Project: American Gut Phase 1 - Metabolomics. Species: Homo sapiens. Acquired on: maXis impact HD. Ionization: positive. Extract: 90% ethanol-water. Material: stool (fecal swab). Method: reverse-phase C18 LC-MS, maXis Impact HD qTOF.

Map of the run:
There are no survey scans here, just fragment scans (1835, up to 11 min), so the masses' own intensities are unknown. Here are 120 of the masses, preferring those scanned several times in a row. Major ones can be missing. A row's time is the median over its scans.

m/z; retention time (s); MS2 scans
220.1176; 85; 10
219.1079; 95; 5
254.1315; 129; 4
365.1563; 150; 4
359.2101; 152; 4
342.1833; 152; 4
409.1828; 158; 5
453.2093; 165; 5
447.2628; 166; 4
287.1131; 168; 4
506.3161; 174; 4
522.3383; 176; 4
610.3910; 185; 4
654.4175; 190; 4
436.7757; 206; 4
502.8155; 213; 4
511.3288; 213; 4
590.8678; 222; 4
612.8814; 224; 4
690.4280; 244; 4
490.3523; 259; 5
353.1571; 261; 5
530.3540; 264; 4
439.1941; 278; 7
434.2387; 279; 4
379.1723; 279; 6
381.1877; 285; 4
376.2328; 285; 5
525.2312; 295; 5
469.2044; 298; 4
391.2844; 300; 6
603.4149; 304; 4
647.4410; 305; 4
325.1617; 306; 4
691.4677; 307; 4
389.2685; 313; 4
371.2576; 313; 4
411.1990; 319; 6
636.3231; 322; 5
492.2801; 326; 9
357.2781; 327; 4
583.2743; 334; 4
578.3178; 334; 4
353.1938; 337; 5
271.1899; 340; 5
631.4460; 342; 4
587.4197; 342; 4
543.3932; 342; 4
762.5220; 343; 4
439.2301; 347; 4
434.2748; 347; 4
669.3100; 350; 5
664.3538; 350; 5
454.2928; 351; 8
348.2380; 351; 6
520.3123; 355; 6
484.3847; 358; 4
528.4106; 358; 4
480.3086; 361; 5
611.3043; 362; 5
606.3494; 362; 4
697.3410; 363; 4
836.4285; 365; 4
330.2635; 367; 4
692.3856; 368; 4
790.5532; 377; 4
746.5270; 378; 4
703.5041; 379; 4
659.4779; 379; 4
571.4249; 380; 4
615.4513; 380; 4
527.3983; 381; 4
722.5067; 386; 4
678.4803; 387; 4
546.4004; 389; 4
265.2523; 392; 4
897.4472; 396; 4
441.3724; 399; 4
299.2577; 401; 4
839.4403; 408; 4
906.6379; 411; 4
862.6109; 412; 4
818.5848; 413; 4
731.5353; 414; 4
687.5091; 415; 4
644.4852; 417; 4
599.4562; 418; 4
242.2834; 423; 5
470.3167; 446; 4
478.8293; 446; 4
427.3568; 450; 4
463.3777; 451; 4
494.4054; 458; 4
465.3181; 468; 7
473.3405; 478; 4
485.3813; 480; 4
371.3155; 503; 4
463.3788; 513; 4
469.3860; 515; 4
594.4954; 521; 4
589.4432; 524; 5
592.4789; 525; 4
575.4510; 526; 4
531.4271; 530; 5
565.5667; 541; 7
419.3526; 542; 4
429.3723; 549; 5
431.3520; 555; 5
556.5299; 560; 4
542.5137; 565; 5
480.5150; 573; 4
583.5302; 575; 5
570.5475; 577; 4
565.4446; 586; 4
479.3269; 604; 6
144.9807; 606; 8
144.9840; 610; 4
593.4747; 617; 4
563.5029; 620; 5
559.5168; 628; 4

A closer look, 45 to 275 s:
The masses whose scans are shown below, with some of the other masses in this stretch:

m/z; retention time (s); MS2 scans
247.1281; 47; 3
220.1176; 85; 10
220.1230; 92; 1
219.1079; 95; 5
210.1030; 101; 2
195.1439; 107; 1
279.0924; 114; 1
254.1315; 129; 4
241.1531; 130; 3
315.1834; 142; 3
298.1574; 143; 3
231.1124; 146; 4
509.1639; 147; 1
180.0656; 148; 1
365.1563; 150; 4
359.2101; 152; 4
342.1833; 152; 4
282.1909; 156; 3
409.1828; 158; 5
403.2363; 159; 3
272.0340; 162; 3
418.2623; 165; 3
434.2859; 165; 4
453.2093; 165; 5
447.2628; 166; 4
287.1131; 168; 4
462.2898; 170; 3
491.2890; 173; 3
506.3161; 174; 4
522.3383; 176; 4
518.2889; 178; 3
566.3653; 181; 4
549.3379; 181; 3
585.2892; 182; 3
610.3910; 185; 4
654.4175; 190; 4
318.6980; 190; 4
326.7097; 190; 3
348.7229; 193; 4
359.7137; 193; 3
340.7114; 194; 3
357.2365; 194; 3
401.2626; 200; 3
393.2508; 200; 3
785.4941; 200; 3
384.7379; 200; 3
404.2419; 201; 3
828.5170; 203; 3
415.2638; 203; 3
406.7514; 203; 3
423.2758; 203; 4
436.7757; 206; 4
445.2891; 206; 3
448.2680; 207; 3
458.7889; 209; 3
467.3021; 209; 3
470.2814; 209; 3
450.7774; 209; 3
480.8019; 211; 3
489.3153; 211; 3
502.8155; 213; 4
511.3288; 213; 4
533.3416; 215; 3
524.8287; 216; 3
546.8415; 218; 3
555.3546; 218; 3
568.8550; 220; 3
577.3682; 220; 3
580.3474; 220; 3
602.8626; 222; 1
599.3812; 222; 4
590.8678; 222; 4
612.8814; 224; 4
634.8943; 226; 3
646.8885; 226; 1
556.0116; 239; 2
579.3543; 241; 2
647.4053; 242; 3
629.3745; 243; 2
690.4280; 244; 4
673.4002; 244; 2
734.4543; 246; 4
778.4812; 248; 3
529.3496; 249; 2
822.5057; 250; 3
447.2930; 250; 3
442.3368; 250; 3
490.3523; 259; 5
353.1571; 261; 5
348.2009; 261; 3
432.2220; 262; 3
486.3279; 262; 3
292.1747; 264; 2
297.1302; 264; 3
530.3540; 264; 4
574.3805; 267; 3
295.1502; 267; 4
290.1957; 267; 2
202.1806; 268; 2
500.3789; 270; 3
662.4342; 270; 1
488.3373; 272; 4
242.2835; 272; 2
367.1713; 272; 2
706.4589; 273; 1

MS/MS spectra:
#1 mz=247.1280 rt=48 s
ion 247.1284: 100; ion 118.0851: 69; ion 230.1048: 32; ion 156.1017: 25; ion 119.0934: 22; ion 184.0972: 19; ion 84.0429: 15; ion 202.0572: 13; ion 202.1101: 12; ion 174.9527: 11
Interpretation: Tentative composition C10H19N2O5+. Estimated probability 0.64.
Fragment ions:
  m/z 247.1284 C10H19N2O5+ (precursor)
  m/z 184.0972 C9H14NO3+
  m/z 156.1017 C8H14NO2+
  m/z 118.0851 C5H12NO2+

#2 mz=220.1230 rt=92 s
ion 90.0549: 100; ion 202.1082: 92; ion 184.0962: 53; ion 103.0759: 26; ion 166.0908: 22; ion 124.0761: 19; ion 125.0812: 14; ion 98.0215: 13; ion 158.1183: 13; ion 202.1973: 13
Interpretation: Mass differences fit 3 H2O to 166.0908.

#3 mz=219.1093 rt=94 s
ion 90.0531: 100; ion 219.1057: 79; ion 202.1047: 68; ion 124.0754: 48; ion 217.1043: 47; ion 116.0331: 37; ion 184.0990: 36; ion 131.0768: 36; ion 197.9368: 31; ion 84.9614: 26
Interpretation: By mass alone: 116.0331 C4H6NO3+.

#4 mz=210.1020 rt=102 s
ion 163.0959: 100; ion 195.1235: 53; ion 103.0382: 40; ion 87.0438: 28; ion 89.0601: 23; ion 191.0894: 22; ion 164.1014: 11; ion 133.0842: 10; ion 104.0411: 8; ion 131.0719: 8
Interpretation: By mass alone: 89.0601 C4H9O2+, 87.0438 C4H7O2+.

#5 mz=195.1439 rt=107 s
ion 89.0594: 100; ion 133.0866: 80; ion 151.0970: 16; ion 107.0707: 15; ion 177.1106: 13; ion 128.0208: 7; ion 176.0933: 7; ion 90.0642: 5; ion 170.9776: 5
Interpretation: Formula candidates: C6H19N4O3+, score 0.21.

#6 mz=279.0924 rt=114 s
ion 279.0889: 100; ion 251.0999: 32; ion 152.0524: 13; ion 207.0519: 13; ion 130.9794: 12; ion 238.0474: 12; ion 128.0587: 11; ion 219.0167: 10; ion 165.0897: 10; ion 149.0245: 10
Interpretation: No confident match or formula.

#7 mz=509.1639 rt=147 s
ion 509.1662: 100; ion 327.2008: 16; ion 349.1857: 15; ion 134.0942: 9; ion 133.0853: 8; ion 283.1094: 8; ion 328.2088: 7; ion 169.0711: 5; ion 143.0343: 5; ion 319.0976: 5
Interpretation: Unassigned.

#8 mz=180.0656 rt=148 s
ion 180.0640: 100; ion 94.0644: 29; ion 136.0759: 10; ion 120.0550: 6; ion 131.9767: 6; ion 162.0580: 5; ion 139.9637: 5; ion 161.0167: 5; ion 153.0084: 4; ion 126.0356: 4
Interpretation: Tentatively 4-Acetamidobenzoic acid, CC(=O)Nc1ccc(C(=O)O)cc1 (C9H9NO3, [M+H]+).

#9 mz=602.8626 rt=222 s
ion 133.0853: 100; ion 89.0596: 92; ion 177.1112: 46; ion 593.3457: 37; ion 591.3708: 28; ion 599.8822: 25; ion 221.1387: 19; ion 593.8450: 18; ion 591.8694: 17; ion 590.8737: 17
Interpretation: By mass alone: 89.0596 C4H9O2+.

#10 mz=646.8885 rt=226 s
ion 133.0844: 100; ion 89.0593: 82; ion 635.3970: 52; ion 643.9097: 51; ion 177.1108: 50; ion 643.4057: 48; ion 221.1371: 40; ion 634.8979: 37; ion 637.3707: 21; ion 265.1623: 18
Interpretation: By mass alone: 89.0593 C4H9O2+.

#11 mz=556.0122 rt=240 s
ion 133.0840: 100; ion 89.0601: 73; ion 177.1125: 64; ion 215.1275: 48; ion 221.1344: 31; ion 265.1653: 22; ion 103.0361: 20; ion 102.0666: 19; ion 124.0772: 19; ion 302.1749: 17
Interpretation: By mass alone: 89.0601 C4H9O2+.

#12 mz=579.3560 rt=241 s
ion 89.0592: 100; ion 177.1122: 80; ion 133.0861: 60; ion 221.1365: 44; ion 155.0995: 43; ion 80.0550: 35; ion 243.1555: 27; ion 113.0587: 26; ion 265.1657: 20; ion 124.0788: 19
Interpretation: Tentative composition C32H51O9+. A better scan would help confirm this.

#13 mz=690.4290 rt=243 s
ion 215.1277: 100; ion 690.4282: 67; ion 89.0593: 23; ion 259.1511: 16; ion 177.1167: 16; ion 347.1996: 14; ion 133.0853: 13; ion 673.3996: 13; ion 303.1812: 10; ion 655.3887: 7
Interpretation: Likely formula C31H60O15 ([M+NH4]+, ion C31H64NO15+). Estimated probability 0.90.
Possible structures for C31H60O15 [M+NH4]+ (probability):
  O=C(O)CCCCCCCC(=O)OCCOCCOCCOCCOCCOCCOCCOCCOCCOCCOCCO (in silico), p=19%
  none of these, p=81%
Fragment ions:
  m/z 690.4282 C31H64NO15+ (precursor)
  m/z 673.3996 C31H61O15+
  m/z 655.3887 C31H59O14+
  m/z 347.1996 C24H27O2+
  m/z 303.1812 C15H27O6+
  m/z 215.1277 C11H19O4+
  m/z 133.0853 C6H13O3+
  m/z 89.0593 C4H9O2+

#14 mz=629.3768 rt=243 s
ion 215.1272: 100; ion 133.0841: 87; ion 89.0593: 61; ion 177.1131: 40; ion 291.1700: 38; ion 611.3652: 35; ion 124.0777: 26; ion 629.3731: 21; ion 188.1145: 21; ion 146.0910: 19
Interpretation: Tentative composition C29H57O14+. A better scan would help confirm this. Some main peaks are unassigned, so the spectrum may be mixed.

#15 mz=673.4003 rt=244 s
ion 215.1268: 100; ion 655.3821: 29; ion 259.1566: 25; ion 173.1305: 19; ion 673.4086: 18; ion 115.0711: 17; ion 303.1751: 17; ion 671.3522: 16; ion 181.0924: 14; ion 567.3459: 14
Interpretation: Appears at about the same time as scan 13, and the two masses fit one molecule, C31H60O15, as [M+NH4]+ there and [M+H]+ here. The ion is then C31H61O15+.

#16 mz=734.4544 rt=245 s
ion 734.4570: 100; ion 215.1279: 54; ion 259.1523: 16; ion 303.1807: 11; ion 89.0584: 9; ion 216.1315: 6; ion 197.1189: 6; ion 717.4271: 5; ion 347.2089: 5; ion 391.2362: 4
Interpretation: Likely formula C33H64O16 ([M+NH4]+, ion C33H68NO16+). Estimated probability 0.88.
Possible structures for C33H64O16 [M+NH4]+ (probability):
  O=C(O)CCCCCCCC(=O)OCCOCCOCCOCCOCCOCCOCCOCCOCCOCCOCCOCCO (in silico), p=19%
  none of these, p=81%
Fragment ions:
  m/z 734.4570 C33H68NO16+ (precursor)
  m/z 717.4271 C33H65O16+
  m/z 303.1807 C15H27O6+
  m/z 259.1523 C13H23O5+
  m/z 215.1279 C11H19O4+
  m/z 197.1189 C14H15N+•

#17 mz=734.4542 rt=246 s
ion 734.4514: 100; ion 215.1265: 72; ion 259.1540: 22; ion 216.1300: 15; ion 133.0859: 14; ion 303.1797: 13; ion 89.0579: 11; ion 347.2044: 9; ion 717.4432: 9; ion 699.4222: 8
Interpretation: Likely formula C33H64O16 ([M+NH4]+, ion C33H68NO16+). Estimated probability 0.90.
Possible structures for C33H64O16 [M+NH4]+ (probability):
  O=C(O)CCCCCCCC(=O)OCCOCCOCCOCCOCCOCCOCCOCCOCCOCCOCCOCCO (in silico), p=19%
  none of these, p=81%
Fragment ions:
  m/z 734.4514 C33H68NO16+ (precursor)
  m/z 347.2044 C17H31O7+
  m/z 303.1797 C15H27O6+
  m/z 259.1540 C13H23O5+
  m/z 215.1265 C11H19O4+
  m/z 133.0859 C6H13O3+

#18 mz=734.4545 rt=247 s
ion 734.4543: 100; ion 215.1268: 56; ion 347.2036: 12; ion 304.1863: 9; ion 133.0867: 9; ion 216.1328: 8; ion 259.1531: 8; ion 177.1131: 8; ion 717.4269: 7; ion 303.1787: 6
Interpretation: Likely formula C33H64O16 ([M+NH4]+, ion C33H68NO16+). Estimated probability 0.87.
Possible structures for C33H64O16 [M+NH4]+ (probability):
  O=C(O)CCCCCCCC(=O)OCCOCCOCCOCCOCCOCCOCCOCCOCCOCCOCCOCCO (in silico), p=19%
  none of these, p=81%
Fragment ions:
  m/z 717.4269 C33H65O16+
  m/z 347.2036 C17H31O7+
  m/z 303.1787 C15H27O6+
  m/z 259.1531 C13H23O5+
  m/z 215.1268 C11H19O4+

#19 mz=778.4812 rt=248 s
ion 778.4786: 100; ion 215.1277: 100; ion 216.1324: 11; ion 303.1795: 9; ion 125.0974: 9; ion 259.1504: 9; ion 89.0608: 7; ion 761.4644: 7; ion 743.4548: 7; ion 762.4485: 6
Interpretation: Likely formula C35H68O17 ([M+NH4]+, ion C35H72NO17+). A better scan would help confirm this. Estimated probability 0.89.
Possible structures for C35H68O17 [M+NH4]+ (probability):
  O=C(O)CCCCCCCC(=O)OCCOCCOCCOCCOCCOCCOCCOCCOCCOCCOCCOCCOCCO (in silico), p=17%
  none of these, p=83%
Fragment ions:
  m/z 778.4786 C35H72NO17+ (precursor)
  m/z 762.4485 C34H68NO17+
  m/z 303.1795 C15H27O6+
  m/z 215.1277 C11H19O4+

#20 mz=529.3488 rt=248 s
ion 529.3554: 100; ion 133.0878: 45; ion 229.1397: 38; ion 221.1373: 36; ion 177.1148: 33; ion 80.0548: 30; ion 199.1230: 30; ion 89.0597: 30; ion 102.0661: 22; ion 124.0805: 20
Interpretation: By mass alone: 89.0597 C4H9O2+.

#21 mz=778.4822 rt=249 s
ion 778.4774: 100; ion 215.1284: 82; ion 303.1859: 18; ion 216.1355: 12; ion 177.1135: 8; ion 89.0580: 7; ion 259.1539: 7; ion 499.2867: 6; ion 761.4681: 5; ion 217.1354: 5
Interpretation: Likely formula C35H68O17 ([M+NH4]+, ion C35H72NO17+). A better scan would help confirm this. Estimated probability 0.88.
Possible structures for C35H68O17 [M+NH4]+ (probability):
  O=C(O)CCCCCCCC(=O)OCCOCCOCCOCCOCCOCCOCCOCCOCCOCCOCCOCCOCCO (in silico), p=16%
  none of these, p=84%
Fragment ions:
  m/z 778.4774 C35H72NO17+ (precursor)
  m/z 259.1539 C13H23O5+
  m/z 215.1284 C11H19O4+

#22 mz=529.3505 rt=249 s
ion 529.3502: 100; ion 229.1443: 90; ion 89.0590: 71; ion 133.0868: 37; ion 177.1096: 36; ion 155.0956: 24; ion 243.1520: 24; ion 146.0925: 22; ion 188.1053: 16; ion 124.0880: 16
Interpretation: By mass alone: 89.0590 C4H9O2+.

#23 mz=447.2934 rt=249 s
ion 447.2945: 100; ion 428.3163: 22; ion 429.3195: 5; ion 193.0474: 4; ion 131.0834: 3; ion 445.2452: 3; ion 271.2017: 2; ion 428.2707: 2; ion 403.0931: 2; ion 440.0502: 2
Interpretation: Tentative composition C21H44NaO8+. This ion alone may not settle the call.

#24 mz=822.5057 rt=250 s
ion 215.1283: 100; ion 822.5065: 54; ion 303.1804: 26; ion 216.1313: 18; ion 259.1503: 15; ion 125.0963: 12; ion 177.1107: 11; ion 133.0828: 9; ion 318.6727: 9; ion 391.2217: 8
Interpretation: Likely formula C37H72O18 ([M+NH4]+, ion C37H76NO18+). A better scan would help confirm this. Estimated probability 0.84.
Possible structures for C37H72O18 [M+NH4]+ (probability):
  O=C(O)CCCCCCCC(=O)OCCOCCOCCOCCOCCOCCOCCOCCOCCOCCOCCOCCOCCOCCO (in silico), p=16%
  none of these, p=84%
Fragment ions:
  m/z 822.5065 C37H76NO18+ (precursor)
  m/z 303.1804 C15H27O6+
  m/z 215.1283 C11H19O4+
  m/z 125.0963 C8H13O+

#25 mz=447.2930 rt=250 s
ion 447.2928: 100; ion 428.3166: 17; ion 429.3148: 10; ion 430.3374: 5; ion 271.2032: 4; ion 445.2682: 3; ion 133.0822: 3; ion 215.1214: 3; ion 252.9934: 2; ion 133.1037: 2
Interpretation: Tentative composition C21H44NaO8+. This ion alone may not settle the call.

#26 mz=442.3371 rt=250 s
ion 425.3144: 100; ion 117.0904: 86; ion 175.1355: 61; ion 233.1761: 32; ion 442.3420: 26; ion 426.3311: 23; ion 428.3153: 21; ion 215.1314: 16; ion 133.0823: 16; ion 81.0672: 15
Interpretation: Tentative composition C21H48NO8+.

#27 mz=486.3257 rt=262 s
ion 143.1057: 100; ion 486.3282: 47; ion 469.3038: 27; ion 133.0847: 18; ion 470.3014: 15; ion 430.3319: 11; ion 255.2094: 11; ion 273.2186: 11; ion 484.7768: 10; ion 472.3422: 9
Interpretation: Tentatively CCCCCC(=O)OCCOCCOCCOCCOCCOCCOCCOCCO (C22H44O10, [M+NH4]+). A better scan would help confirm this. Estimated probability 0.53.
Possible structures for C22H44O10 [M+NH4]+ (probability):
  CCCCCC(=O)OCCOCCOCCOCCOCCOCCOCCOCCO, p=53%
  none of these, p=47%
Fragment ions:
  m/z 486.3282 C22H48NO10+ (precursor)
  m/z 255.2094 C19H27+
  m/z 143.1057 C8H15O2+
  m/z 133.0847 C6H13O3+

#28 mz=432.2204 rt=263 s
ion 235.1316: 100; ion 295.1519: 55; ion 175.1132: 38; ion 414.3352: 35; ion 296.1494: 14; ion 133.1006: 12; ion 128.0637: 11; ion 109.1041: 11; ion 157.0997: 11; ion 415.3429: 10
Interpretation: Tentative composition C20H34NO9+. A better scan would help confirm this. Estimated probability 0.80.
Fragment ions:
  m/z 296.1494 C15H22NO5+
  m/z 295.1519 C16H23O5+
  m/z 235.1316 C14H19O3+
  m/z 133.1006 C10H13+

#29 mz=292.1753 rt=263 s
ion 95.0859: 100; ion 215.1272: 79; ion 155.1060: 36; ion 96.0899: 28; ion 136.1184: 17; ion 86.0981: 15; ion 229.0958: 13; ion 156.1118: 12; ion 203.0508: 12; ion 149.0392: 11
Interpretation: Tentative composition C13H26NO6+. Estimated probability 0.83.
Fragment ions:
  m/z 215.1272 C11H19O4+
  m/z 155.1060 C9H15O2+
  m/z 95.0859 C7H11+

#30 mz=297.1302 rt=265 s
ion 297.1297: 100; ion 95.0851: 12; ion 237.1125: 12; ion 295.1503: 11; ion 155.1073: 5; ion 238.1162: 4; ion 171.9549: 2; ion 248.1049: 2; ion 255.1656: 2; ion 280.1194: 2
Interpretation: Tentative composition C13H22NaO6+.

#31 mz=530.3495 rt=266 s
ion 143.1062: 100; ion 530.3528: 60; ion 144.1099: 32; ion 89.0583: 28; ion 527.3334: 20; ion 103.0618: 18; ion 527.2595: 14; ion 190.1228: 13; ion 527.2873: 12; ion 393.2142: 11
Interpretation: Tentatively CCCCCC(=O)OCCOCCOCCOCCOCCOCCOCCOCCOCCO (C24H48O11, [M+NH4]+). A better scan would help confirm this. Estimated probability 0.67.
Possible structures for C24H48O11 [M+NH4]+ (probability):
  CCCCCC(=O)OCCOCCOCCOCCOCCOCCOCCOCCOCCO, p=67%
  none of these, p=33%
Fragment ions:
  m/z 530.3528 C24H52NO11+ (precursor)
  m/z 190.1228 C12H16NO+
  m/z 143.1062 C8H15O2+

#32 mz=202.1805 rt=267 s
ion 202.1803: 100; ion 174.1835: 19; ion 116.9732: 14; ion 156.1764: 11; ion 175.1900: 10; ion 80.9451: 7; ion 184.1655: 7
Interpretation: The ion is C11H24NO2+. A better scan would help confirm this.

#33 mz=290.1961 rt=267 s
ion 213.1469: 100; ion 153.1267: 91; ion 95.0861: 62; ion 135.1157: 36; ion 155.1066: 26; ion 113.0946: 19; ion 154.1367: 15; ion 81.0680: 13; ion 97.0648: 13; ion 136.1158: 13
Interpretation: Tentative composition C14H28NO5+. Estimated probability 0.63.
Fragment ions:
  m/z 213.1469 C12H21O3+
  m/z 155.1066 C9H15O2+
  m/z 153.1267 C10H17O+
  m/z 135.1157 C10H15+
  m/z 97.0648 C6H9O+
  m/z 95.0861 C7H11+

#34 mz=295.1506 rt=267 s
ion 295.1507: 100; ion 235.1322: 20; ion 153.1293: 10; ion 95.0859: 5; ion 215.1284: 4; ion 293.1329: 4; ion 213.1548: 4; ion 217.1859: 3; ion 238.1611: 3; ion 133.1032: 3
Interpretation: The ion is C14H24NaO5+. A better scan would help confirm this.

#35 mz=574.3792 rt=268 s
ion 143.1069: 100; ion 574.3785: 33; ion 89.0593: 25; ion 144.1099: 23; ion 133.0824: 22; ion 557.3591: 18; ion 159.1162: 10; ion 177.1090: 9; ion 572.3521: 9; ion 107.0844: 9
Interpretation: Tentative composition C26H56NO12+. Estimated probability 0.89.
Fragment ions:
  m/z 574.3785 C26H56NO12+ (precursor)
  m/z 159.1162 C12H15+
  m/z 143.1069 C8H15O2+
  m/z 107.0844 C8H11+
  m/z 89.0593 C4H9O2+

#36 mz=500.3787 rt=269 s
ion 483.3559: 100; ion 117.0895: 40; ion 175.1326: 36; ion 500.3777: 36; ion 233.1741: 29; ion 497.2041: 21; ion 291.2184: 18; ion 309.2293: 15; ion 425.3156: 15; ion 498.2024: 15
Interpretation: Tentative composition C24H54NO9+.

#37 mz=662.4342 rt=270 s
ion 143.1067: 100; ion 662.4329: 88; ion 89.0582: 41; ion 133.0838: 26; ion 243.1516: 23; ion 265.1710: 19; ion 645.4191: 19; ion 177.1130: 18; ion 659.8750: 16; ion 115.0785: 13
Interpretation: Tentative composition C30H64NO14+. A better scan would help confirm this.

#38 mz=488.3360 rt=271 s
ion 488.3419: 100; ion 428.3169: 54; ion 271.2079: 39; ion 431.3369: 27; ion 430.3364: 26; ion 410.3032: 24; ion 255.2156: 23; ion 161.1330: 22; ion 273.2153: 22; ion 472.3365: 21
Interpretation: By mass alone: 161.1330 C12H17+.

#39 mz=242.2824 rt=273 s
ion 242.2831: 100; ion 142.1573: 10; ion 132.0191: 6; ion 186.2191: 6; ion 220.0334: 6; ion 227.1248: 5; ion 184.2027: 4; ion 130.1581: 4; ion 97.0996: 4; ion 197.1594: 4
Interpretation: The ion is C16H36N+. A better scan would help confirm this.

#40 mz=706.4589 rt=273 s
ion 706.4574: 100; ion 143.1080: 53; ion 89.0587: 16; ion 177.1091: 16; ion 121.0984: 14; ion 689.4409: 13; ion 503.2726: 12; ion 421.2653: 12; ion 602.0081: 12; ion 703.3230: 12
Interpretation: Tentative composition C32H68NO15+. A better scan would help confirm this.

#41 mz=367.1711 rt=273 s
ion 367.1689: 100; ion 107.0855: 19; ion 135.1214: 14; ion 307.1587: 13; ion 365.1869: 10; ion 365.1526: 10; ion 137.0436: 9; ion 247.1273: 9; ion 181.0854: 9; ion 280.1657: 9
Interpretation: By mass alone: 107.0855 C8H11+.

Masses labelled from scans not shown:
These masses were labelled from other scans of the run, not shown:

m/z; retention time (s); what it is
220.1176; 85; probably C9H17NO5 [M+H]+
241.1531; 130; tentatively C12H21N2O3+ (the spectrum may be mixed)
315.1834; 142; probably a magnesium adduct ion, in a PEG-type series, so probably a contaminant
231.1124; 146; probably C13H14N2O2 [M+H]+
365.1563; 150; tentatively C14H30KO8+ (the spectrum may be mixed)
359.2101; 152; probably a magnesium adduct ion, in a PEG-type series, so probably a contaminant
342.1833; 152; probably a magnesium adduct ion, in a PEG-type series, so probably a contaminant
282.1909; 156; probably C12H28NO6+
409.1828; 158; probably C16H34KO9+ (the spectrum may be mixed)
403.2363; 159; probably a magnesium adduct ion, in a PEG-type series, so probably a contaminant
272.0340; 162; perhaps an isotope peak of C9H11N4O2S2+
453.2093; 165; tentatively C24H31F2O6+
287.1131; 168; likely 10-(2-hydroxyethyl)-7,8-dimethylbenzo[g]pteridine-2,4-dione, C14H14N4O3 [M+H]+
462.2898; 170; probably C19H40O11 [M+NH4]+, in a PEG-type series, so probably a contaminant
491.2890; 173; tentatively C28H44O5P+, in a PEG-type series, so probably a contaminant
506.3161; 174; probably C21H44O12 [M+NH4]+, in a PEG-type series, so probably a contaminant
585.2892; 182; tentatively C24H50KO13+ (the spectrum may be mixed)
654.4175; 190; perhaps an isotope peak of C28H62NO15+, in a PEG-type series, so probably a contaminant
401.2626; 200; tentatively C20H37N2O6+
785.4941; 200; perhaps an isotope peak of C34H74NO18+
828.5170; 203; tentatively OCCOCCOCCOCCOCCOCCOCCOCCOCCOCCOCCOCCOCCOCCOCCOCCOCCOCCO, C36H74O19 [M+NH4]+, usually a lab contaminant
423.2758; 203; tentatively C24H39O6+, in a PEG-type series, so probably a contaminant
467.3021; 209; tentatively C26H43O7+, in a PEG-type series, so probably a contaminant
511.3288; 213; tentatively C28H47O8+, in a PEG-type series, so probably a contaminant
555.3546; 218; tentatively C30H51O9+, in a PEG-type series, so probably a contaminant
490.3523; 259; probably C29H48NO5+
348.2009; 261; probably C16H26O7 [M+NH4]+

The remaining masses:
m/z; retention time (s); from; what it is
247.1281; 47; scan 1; tentatively C10H19N2O5+
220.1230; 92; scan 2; unassigned
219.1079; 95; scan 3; unassigned
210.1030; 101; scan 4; unassigned
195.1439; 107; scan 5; unassigned
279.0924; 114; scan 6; unassigned
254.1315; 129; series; probably a PEG-type polymer or detergent, one of a series 44.026 Da apart in neutral mass
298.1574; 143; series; probably a PEG-type polymer or detergent, one of a series 44.026 Da apart in neutral mass
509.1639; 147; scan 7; unassigned
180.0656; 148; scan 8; tentatively 4-Acetamidobenzoic acid, C9H9NO3 [M+H]+
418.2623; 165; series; probably a PEG-type polymer or detergent, one of a series 44.026 Da apart in neutral mass
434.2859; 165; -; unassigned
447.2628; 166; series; probably a PEG-type polymer or detergent, one of a series 44.026 Da apart in neutral mass
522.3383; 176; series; probably a PEG-type polymer or detergent, one of a series 44.026 Da apart in neutral mass
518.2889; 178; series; probably a PEG-type polymer or detergent, one of a series 44.026 Da apart in neutral mass
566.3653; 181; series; probably a PEG-type polymer or detergent, one of a series 44.026 Da apart in neutral mass
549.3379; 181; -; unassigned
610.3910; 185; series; probably a PEG-type polymer or detergent, one of a series 44.026 Da apart in neutral mass
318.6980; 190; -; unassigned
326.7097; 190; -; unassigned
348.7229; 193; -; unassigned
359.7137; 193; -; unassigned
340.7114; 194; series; probably a PEG-type polymer or detergent, one of a series 44.026 Da apart in neutral mass
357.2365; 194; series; probably a PEG-type polymer or detergent, one of a series 44.026 Da apart in neutral mass
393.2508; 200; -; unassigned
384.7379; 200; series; probably a PEG-type polymer or detergent, one of a series 44.026 Da apart in neutral mass
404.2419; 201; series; probably a PEG-type polymer or detergent, one of a series 44.026 Da apart in neutral mass
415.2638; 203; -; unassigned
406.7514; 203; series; probably a PEG-type polymer or detergent, one of a series 44.026 Da apart in neutral mass
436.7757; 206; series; probably a PEG-type polymer or detergent, one of a series 44.026 Da apart in neutral mass
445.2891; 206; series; probably a PEG-type polymer or detergent, one of a series 44.026 Da apart in neutral mass
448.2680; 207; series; probably a PEG-type polymer or detergent, one of a series 44.026 Da apart in neutral mass
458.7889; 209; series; probably a PEG-type polymer or detergent, one of a series 44.026 Da apart in neutral mass
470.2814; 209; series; probably a PEG-type polymer or detergent, one of a series 44.026 Da apart in neutral mass
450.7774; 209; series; probably a PEG-type polymer or detergent, one of a series 44.026 Da apart in neutral mass
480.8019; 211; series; probably a PEG-type polymer or detergent, one of a series 44.026 Da apart in neutral mass
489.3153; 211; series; probably a PEG-type polymer or detergent, one of a series 44.026 Da apart in neutral mass
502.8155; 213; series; probably a PEG-type polymer or detergent, one of a series 44.026 Da apart in neutral mass
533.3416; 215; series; probably a PEG-type polymer or detergent, one of a series 44.026 Da apart in neutral mass
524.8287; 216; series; probably a PEG-type polymer or detergent, one of a series 44.026 Da apart in neutral mass
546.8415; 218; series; probably a PEG-type polymer or detergent, one of a series 44.026 Da apart in neutral mass
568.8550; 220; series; probably a PEG-type polymer or detergent, one of a series 44.026 Da apart in neutral mass
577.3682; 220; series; probably a PEG-type polymer or detergent, one of a series 44.026 Da apart in neutral mass
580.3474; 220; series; probably a PEG-type polymer or detergent, one of a series 44.026 Da apart in neutral mass
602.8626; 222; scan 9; unassigned
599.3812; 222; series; probably a PEG-type polymer or detergent, one of a series 44.026 Da apart in neutral mass
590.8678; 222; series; probably a PEG-type polymer or detergent, one of a series 44.026 Da apart in neutral mass
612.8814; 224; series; probably a PEG-type polymer or detergent, one of a series 44.026 Da apart in neutral mass
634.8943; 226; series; probably a PEG-type polymer or detergent, one of a series 44.026 Da apart in neutral mass
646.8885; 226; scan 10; unassigned
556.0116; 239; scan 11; unassigned
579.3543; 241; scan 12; tentatively C32H51O9+, in a PEG-type series, so probably a contaminant
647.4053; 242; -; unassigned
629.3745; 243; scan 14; tentatively C29H57O14+ (the spectrum may be mixed)
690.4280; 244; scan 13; probably C31H60O15 [M+NH4]+
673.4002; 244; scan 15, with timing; probably [M+H]+ of the molecule that gives 690.4280 (C31H60O15)
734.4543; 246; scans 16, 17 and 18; probably C33H64O16 [M+NH4]+
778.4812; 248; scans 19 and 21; probably C35H68O17 [M+NH4]+
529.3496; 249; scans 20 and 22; unassigned
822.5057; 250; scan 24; probably C37H72O18 [M+NH4]+
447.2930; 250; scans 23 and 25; tentatively C21H44NaO8+
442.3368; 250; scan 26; tentatively C21H48NO8+
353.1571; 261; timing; probably [M+Na]+ of the molecule that gives 348.2009 (C16H26O7)
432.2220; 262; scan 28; tentatively C20H34NO9+
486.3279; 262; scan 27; tentatively CCCCCC(=O)OCCOCCOCCOCCOCCOCCOCCOCCO, C22H44O10 [M+NH4]+, usually a lab contaminant
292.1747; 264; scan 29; tentatively C13H26NO6+
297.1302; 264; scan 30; tentatively C13H22NaO6+
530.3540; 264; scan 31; tentatively CCCCCC(=O)OCCOCCOCCOCCOCCOCCOCCOCCOCCO, C24H48O11 [M+NH4]+, usually a lab contaminant
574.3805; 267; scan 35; tentatively C26H56NO12+, in a PEG-type series, so probably a contaminant
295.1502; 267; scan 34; probably C14H24NaO5+
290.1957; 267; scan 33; tentatively C14H28NO5+
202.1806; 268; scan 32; probably C11H24NO2+
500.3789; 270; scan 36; tentatively C24H54NO9+
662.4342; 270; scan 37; tentatively C30H64NO14+
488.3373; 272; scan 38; unassigned
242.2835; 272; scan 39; probably C16H36N+
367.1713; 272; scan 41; unassigned
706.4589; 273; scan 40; tentatively C32H68NO15+

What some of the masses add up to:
- At 244 s, 2 masses probably come from one molecule, C31H60O15: 690.4280 [M+NH4]+ and 673.4002 [M+H]+.
- At 261 s, 2 masses probably come from one molecule, C16H26O7: 348.2009 [M+NH4]+ and 353.1571 [M+Na]+.